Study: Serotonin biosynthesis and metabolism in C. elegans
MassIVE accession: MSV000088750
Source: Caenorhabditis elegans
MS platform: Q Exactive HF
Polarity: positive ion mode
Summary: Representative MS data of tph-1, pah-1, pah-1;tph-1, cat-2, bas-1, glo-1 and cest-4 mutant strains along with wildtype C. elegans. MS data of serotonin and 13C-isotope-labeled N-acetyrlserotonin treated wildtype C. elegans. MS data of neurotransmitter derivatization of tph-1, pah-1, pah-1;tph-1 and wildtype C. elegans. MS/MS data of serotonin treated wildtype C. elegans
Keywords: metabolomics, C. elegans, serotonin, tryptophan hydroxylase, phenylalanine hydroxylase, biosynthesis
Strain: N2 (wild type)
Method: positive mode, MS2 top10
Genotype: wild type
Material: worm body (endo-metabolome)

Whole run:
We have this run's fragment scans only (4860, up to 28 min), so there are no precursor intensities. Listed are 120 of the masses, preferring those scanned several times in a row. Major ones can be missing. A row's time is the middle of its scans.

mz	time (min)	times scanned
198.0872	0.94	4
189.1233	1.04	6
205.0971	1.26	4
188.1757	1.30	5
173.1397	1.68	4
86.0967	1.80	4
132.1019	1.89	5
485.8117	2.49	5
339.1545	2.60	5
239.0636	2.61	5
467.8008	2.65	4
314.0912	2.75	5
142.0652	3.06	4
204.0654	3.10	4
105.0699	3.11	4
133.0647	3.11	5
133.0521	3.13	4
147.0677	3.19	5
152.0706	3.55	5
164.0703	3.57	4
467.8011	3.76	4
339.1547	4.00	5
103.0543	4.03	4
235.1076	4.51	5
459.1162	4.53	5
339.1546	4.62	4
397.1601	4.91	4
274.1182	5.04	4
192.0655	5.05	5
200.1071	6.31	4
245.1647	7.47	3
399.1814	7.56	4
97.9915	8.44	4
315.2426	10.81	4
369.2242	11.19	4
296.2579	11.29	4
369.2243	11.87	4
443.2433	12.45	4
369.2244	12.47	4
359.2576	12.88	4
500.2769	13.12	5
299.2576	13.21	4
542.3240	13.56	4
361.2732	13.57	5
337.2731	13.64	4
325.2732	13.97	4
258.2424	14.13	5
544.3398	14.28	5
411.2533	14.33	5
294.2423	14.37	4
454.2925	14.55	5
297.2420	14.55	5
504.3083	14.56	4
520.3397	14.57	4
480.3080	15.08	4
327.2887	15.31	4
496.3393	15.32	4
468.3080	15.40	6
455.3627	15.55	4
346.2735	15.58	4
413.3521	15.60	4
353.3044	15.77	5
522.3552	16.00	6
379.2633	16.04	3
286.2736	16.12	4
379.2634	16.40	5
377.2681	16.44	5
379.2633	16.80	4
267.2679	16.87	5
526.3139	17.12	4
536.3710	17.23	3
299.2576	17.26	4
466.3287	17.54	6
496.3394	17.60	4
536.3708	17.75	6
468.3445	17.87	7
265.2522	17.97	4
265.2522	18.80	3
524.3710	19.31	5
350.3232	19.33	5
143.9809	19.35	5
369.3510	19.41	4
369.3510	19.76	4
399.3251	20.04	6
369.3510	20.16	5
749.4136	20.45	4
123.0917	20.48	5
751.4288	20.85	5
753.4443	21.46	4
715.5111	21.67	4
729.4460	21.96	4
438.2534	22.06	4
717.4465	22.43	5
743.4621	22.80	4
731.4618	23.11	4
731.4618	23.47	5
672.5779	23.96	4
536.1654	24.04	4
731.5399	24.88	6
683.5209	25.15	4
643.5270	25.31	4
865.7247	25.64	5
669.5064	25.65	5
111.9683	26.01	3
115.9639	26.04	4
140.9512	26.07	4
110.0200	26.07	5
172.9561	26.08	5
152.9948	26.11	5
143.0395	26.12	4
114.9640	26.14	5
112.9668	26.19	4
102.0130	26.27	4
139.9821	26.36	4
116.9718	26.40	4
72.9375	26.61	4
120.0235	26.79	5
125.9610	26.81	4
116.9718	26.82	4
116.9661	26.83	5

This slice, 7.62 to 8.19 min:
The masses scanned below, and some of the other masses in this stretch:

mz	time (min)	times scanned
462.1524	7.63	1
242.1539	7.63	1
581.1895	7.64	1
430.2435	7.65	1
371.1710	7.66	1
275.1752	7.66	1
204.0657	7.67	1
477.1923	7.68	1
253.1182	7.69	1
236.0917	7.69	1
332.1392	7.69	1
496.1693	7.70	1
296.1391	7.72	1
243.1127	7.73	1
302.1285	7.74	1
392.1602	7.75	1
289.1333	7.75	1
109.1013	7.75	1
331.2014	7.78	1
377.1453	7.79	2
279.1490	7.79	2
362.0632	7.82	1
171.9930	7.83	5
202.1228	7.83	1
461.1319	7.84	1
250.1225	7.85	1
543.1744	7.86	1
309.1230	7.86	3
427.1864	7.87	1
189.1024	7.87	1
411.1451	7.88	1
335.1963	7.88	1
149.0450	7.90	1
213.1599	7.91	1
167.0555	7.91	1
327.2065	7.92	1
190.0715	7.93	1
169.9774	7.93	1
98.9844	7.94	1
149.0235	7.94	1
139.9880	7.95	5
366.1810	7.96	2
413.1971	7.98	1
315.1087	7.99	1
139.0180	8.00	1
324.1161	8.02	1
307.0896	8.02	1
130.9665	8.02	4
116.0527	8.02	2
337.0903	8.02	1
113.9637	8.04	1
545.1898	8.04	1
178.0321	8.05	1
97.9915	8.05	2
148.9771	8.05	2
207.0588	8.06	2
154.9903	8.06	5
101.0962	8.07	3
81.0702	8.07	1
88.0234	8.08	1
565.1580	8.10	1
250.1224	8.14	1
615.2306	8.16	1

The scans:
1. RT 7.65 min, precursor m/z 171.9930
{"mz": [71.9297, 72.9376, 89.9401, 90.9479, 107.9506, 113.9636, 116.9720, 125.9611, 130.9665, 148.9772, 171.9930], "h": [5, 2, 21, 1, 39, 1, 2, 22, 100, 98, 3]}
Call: Reads as inorganic or metal-containing ion. Confidence 0.80.

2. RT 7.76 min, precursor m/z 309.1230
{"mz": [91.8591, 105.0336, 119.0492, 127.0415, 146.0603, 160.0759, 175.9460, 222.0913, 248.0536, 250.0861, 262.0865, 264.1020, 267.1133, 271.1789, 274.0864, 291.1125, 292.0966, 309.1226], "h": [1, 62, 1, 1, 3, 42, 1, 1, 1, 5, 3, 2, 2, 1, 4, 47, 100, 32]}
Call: Likely formula C18H16N2O3 ([M+H]+, ion C18H17N2O3+). Confidence 0.98. Class: Indoles and derivatives.
Assigned peaks:
- 105.0336 C7H5O+
- 160.0759 C10H10NO+
- 250.0861 C16H12NO2+ loss of C2H5NO
- 291.1125 C18H15N2O2+ loss of H2O
- 292.0966 C18H14NO3+ loss of NH3
- 309.1226 C18H17N2O3+ precursor

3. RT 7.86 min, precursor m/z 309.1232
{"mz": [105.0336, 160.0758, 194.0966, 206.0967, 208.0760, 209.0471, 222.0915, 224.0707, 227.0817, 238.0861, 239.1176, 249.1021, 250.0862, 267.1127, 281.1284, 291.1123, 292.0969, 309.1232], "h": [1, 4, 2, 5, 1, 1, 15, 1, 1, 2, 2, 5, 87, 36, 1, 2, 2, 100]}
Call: The ion is C18H17N2O3+. Confidence 1.00.
Assigned peaks:
- 160.0758 C10H10NO+
- 206.0967 C15H12N+
- 222.0915 C15H12NO+ loss of C3H5NO2
- 249.1021 C16H13N2O+ loss of C2H4O2
- 250.0862 C16H12NO2+ loss of C2H5NO
- 267.1127 C16H15N2O2+ loss of C2H2O
- 309.1232 C18H17N2O3+ precursor

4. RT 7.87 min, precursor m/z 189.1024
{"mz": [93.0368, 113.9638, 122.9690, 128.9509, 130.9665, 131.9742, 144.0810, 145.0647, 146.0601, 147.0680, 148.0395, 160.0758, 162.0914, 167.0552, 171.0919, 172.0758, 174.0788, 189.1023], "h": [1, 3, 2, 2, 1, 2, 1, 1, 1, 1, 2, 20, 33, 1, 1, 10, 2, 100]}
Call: The ion is C11H13N2O+. Confidence 1.00.
Assigned peaks:
- 146.0601 C9H8NO+ loss of C2H5N
- 160.0758 C10H10NO+ loss of CH3N
- 162.0914 C10H12NO+ loss of HCN
- 172.0758 C11H10NO+ loss of NH3
- 189.1023 C11H13N2O+ precursor

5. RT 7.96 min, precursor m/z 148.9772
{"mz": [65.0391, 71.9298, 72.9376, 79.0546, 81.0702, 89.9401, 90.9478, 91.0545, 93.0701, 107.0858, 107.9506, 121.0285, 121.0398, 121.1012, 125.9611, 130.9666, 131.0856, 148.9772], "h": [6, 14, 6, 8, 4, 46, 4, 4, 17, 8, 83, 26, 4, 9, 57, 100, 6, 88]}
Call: Likely iron adduct ion: FeC2H7NO3+. Confidence 0.97.

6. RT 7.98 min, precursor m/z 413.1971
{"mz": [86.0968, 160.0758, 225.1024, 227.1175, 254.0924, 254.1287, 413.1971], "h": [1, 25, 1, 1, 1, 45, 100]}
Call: Likely formula C25H24N4O2 ([M+H]+, ion C25H25N4O2+). Confidence 0.76.
Assigned peaks:
- 160.0758 C10H10NO+
- 254.1287 C15H16N3O+
- 413.1971 C25H25N4O2+ precursor
Ranked candidates for C25H24N4O2 [M+H]+:
- CC(C)c1ccccc1-c1ncc2c(n1)N(Cc1ccc3c(c1)CN(C)C3=O)C(=O)C2 (0.10)
- N#CC(=CNc1ccc(N2CCCCC2)cc1)C(=O)Nc1cccc2c(O)cccc12 (0.04)
- none of these (0.86)

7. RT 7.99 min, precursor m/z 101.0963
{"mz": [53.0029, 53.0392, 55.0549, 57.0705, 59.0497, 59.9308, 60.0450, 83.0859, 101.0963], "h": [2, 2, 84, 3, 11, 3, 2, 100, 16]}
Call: Likely formula C6H12O ([M+H]+, ion C6H13O+). Confidence 0.74.
Assigned peaks:
- 55.0549 C4H7+ loss of C2H6O
- 59.0497 C3H7O+ loss of C3H6
- 83.0859 C6H11+ loss of H2O
- 101.0963 C6H13O+ precursor

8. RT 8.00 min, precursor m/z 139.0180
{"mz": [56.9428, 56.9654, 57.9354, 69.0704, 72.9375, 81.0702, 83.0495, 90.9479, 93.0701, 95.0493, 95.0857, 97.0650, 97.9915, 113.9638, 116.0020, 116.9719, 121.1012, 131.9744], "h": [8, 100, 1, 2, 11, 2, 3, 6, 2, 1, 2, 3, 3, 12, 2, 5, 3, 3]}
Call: Reads as inorganic or metal-containing ion. Confidence 0.80.

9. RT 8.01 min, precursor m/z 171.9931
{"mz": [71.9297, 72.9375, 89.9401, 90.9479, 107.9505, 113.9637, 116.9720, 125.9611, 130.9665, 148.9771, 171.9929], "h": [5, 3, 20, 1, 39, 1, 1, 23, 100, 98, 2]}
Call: Reads as inorganic or metal-containing ion. Confidence 0.80.

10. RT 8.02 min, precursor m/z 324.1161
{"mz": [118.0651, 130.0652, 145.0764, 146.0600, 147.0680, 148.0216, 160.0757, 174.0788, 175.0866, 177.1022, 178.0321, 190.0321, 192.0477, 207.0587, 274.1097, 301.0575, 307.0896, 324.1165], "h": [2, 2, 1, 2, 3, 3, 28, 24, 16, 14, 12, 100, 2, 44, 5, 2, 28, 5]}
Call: Tentative composition C18H18N3OS+. Confidence 0.62.
Assigned peaks:
- 160.0757 C10H10NO+
- 174.0788 C10H10N2O+•
- 175.0866 C10H11N2O+
- 177.1022 C10H13N2O+
- 178.0321 C9H8NOS+
- 190.0321 C10H8NOS+
- 207.0587 C10H11N2OS+
- 307.0896 C18H15N2OS+ loss of NH3
- 324.1165 C18H18N3OS+ precursor

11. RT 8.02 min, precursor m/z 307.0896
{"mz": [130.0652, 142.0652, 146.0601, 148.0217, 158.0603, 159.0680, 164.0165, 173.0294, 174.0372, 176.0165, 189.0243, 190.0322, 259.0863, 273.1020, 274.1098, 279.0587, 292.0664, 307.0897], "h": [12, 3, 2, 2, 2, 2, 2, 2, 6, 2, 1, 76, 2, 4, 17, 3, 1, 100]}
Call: The ion is C18H15N2OS+. Confidence 0.95.
Assigned peaks:
- 130.0652 C9H8N+
- 174.0372 C10H8NS+
- 190.0322 C10H8NOS+
- 273.1020 C18H13N2O+ loss of H2S
- 274.1098 C18H14N2O+•
- 307.0897 C18H15N2OS+ precursor

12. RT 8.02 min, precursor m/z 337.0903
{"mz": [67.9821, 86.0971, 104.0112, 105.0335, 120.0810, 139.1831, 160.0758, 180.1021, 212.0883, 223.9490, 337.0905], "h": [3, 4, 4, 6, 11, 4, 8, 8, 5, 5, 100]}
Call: Likely formula C15H14N4O4 ([M+Na]+, ion C15H14N4NaO4+). Another ion of the same compound would help confirm this. Confidence 0.90.
Assigned peaks:
- 104.0112 C4H3NNaO+
- 105.0335 C7H5O+
- 120.0810 C8H10N+
- 160.0758 C10H10NO+
- 337.0905 C15H14N4NaO4+ precursor

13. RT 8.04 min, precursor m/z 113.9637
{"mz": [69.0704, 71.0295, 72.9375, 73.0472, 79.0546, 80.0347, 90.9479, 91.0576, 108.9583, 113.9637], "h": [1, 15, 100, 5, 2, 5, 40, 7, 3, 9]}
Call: Likely iron adduct ion: FeC2H4NO+. Confidence 0.97.

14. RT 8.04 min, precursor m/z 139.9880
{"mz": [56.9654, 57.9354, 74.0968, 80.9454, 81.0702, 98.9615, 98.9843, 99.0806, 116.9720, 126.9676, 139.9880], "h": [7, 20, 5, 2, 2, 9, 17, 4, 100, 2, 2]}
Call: Reads as inorganic or metal-containing ion. Confidence 0.80.

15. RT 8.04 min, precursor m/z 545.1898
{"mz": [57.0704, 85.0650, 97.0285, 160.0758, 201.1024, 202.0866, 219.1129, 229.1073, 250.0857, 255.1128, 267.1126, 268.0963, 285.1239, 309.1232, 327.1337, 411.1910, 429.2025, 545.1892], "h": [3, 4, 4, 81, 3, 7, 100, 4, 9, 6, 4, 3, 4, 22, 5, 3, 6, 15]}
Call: Tentative formulas, best first: C30H29N2O8+, score 0.11. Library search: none.

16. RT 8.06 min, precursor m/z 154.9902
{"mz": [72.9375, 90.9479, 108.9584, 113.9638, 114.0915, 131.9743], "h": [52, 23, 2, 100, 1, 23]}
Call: Reads as inorganic or metal-containing ion. Confidence 0.80.

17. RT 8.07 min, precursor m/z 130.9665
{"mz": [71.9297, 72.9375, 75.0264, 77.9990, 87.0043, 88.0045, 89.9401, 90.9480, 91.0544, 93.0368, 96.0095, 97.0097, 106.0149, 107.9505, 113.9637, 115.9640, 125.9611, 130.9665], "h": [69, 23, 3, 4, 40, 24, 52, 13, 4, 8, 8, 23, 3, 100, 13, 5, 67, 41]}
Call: Likely iron adduct ion: FeC2H5NO2+. Confidence 0.97.

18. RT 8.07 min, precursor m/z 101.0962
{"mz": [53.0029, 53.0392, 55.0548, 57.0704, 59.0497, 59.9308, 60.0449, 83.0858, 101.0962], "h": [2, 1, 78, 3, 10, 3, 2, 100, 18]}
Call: Likely formula C6H12O ([M+H]+, ion C6H13O+). Confidence 0.74.
Assigned peaks:
- 55.0548 C4H7+ loss of C2H6O
- 59.0497 C3H7O+ loss of C3H6
- 83.0858 C6H11+ loss of H2O
- 101.0962 C6H13O+ precursor

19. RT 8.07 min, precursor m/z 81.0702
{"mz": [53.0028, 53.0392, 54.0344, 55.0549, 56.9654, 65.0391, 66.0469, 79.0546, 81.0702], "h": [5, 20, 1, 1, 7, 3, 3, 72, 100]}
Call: The ion is C6H9+.

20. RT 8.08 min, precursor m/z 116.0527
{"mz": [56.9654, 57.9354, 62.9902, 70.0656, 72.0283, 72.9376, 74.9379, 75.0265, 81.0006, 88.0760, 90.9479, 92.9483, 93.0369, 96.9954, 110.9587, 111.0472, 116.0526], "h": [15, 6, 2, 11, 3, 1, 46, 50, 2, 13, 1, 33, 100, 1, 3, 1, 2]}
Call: Tentative composition C5H10NS+. The call may need more than this one scan. Much of the strong signal is not assigned to this ion.

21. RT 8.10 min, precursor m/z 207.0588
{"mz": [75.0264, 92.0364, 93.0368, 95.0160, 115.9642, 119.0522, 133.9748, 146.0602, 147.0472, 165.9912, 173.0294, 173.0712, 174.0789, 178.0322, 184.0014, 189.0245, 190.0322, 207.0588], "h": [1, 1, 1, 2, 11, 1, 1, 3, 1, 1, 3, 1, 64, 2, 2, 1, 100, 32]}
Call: Likely formula C10H10N2OS ([M+H]+, ion C10H11N2OS+). Confidence 0.94.
Assigned peaks:
- 174.0789 C10H10N2O+•
- 190.0322 C10H8NOS+ loss of NH3
- 207.0588 C10H11N2OS+ precursor

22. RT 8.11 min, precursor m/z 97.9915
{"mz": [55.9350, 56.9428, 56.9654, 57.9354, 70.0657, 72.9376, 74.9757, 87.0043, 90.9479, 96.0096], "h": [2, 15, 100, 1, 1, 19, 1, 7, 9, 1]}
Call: Reads as inorganic or metal-containing ion. Confidence 0.80.

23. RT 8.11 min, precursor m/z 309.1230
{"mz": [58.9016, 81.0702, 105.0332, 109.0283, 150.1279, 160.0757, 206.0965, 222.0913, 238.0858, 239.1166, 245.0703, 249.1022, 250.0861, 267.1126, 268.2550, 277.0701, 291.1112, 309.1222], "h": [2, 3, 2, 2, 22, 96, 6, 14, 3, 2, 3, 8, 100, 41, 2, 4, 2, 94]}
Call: The ion is C18H17N2O3+. Confidence 1.00.
Assigned peaks:
- 160.0757 C10H10NO+
- 206.0965 C15H12N+
- 222.0913 C15H12NO+ loss of C3H5NO2
- 249.1022 C16H13N2O+ loss of C2H4O2
- 250.0861 C16H12NO2+ loss of C2H5NO
- 267.1126 C16H15N2O2+ loss of C2H2O
- 309.1222 C18H17N2O3+ precursor

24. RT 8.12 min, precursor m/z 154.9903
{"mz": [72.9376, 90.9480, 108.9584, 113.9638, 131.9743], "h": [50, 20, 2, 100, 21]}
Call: Reads as inorganic or metal-containing ion. Confidence 0.80.

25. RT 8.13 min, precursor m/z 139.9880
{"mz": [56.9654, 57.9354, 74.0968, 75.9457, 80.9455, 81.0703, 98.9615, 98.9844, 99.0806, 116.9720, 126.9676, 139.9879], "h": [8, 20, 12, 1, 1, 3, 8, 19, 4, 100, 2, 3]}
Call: Reads as inorganic or metal-containing ion. Confidence 0.80.

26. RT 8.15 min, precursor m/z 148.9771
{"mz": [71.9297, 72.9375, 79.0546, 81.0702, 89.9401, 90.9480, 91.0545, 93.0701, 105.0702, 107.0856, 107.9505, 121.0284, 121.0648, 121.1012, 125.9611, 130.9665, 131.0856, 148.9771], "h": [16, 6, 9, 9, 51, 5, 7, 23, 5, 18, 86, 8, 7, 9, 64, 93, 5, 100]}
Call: Likely iron adduct ion: FeC2H7NO3+. Confidence 0.97.

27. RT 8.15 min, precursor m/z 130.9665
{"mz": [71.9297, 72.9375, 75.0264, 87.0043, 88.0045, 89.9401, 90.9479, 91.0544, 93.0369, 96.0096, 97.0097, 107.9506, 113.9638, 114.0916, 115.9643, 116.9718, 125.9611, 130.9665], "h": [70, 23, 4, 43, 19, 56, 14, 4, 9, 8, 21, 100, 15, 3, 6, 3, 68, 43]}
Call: Likely iron adduct ion: FeC2H5NO2+. Confidence 0.97.

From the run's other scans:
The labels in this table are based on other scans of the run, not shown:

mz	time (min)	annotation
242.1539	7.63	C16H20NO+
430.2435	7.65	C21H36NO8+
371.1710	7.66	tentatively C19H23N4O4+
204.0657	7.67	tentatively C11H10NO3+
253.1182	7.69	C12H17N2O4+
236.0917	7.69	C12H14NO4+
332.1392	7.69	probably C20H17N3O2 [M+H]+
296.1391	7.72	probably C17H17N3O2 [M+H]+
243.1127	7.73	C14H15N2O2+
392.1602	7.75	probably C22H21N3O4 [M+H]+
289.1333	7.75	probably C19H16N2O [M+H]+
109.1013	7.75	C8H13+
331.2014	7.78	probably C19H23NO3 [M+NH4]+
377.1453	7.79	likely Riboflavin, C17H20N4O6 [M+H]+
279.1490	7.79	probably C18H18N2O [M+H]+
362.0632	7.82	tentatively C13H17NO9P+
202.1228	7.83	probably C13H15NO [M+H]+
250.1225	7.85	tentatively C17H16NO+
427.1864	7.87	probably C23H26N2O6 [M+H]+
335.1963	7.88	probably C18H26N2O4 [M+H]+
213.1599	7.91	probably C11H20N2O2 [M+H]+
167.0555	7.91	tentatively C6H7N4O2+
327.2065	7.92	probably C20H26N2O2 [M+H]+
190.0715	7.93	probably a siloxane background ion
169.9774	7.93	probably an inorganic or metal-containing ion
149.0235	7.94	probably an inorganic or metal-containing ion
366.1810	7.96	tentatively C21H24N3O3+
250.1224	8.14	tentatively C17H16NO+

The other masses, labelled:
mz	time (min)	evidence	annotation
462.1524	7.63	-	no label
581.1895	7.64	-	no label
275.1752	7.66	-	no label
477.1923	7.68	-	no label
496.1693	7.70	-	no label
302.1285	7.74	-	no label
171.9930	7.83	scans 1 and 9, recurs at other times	probably an inorganic or metal-containing ion (perhaps background, or a peak's tail)
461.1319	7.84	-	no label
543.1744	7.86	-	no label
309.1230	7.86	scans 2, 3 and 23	probably C18H16N2O3 [M+H]+
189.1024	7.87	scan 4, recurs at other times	C11H13N2O+ (perhaps background, or a peak's tail)
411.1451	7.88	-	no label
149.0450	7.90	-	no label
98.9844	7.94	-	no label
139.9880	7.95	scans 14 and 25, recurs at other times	probably an inorganic or metal-containing ion (perhaps background, or a peak's tail)
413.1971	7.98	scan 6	probably C25H24N4O2 [M+H]+
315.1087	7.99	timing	probably [M+H]+ of the molecule that gives 337.0903 (C15H14N4O4)
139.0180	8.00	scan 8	probably an inorganic or metal-containing ion
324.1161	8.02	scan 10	tentatively C18H18N3OS+
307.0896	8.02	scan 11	C18H15N2OS+
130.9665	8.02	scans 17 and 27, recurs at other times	probably an iron adduct ion (perhaps background, or a peak's tail)
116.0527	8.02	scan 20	tentatively C5H10NS+ (the spectrum may be mixed)
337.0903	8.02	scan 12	probably C15H14N4O4 [M+Na]+
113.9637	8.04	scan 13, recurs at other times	probably an iron adduct ion (perhaps background, or a peak's tail)
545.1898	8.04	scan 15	no label
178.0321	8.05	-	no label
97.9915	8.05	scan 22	probably an inorganic or metal-containing ion
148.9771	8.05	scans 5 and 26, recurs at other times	probably an iron adduct ion (perhaps background, or a peak's tail)
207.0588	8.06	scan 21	probably C10H10N2OS [M+H]+
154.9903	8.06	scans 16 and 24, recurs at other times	probably an inorganic or metal-containing ion (perhaps background, or a peak's tail)
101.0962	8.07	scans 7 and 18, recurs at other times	probably C6H12O [M+H]+ (perhaps background, or a peak's tail)
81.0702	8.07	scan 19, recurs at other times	probably C6H9+ (perhaps background, or a peak's tail)
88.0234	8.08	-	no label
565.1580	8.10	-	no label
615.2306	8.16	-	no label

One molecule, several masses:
- At 8.02 min, 2 masses probably come from one molecule, C15H14N4O4: 337.0903 [M+Na]+ and 315.1087 [M+H]+.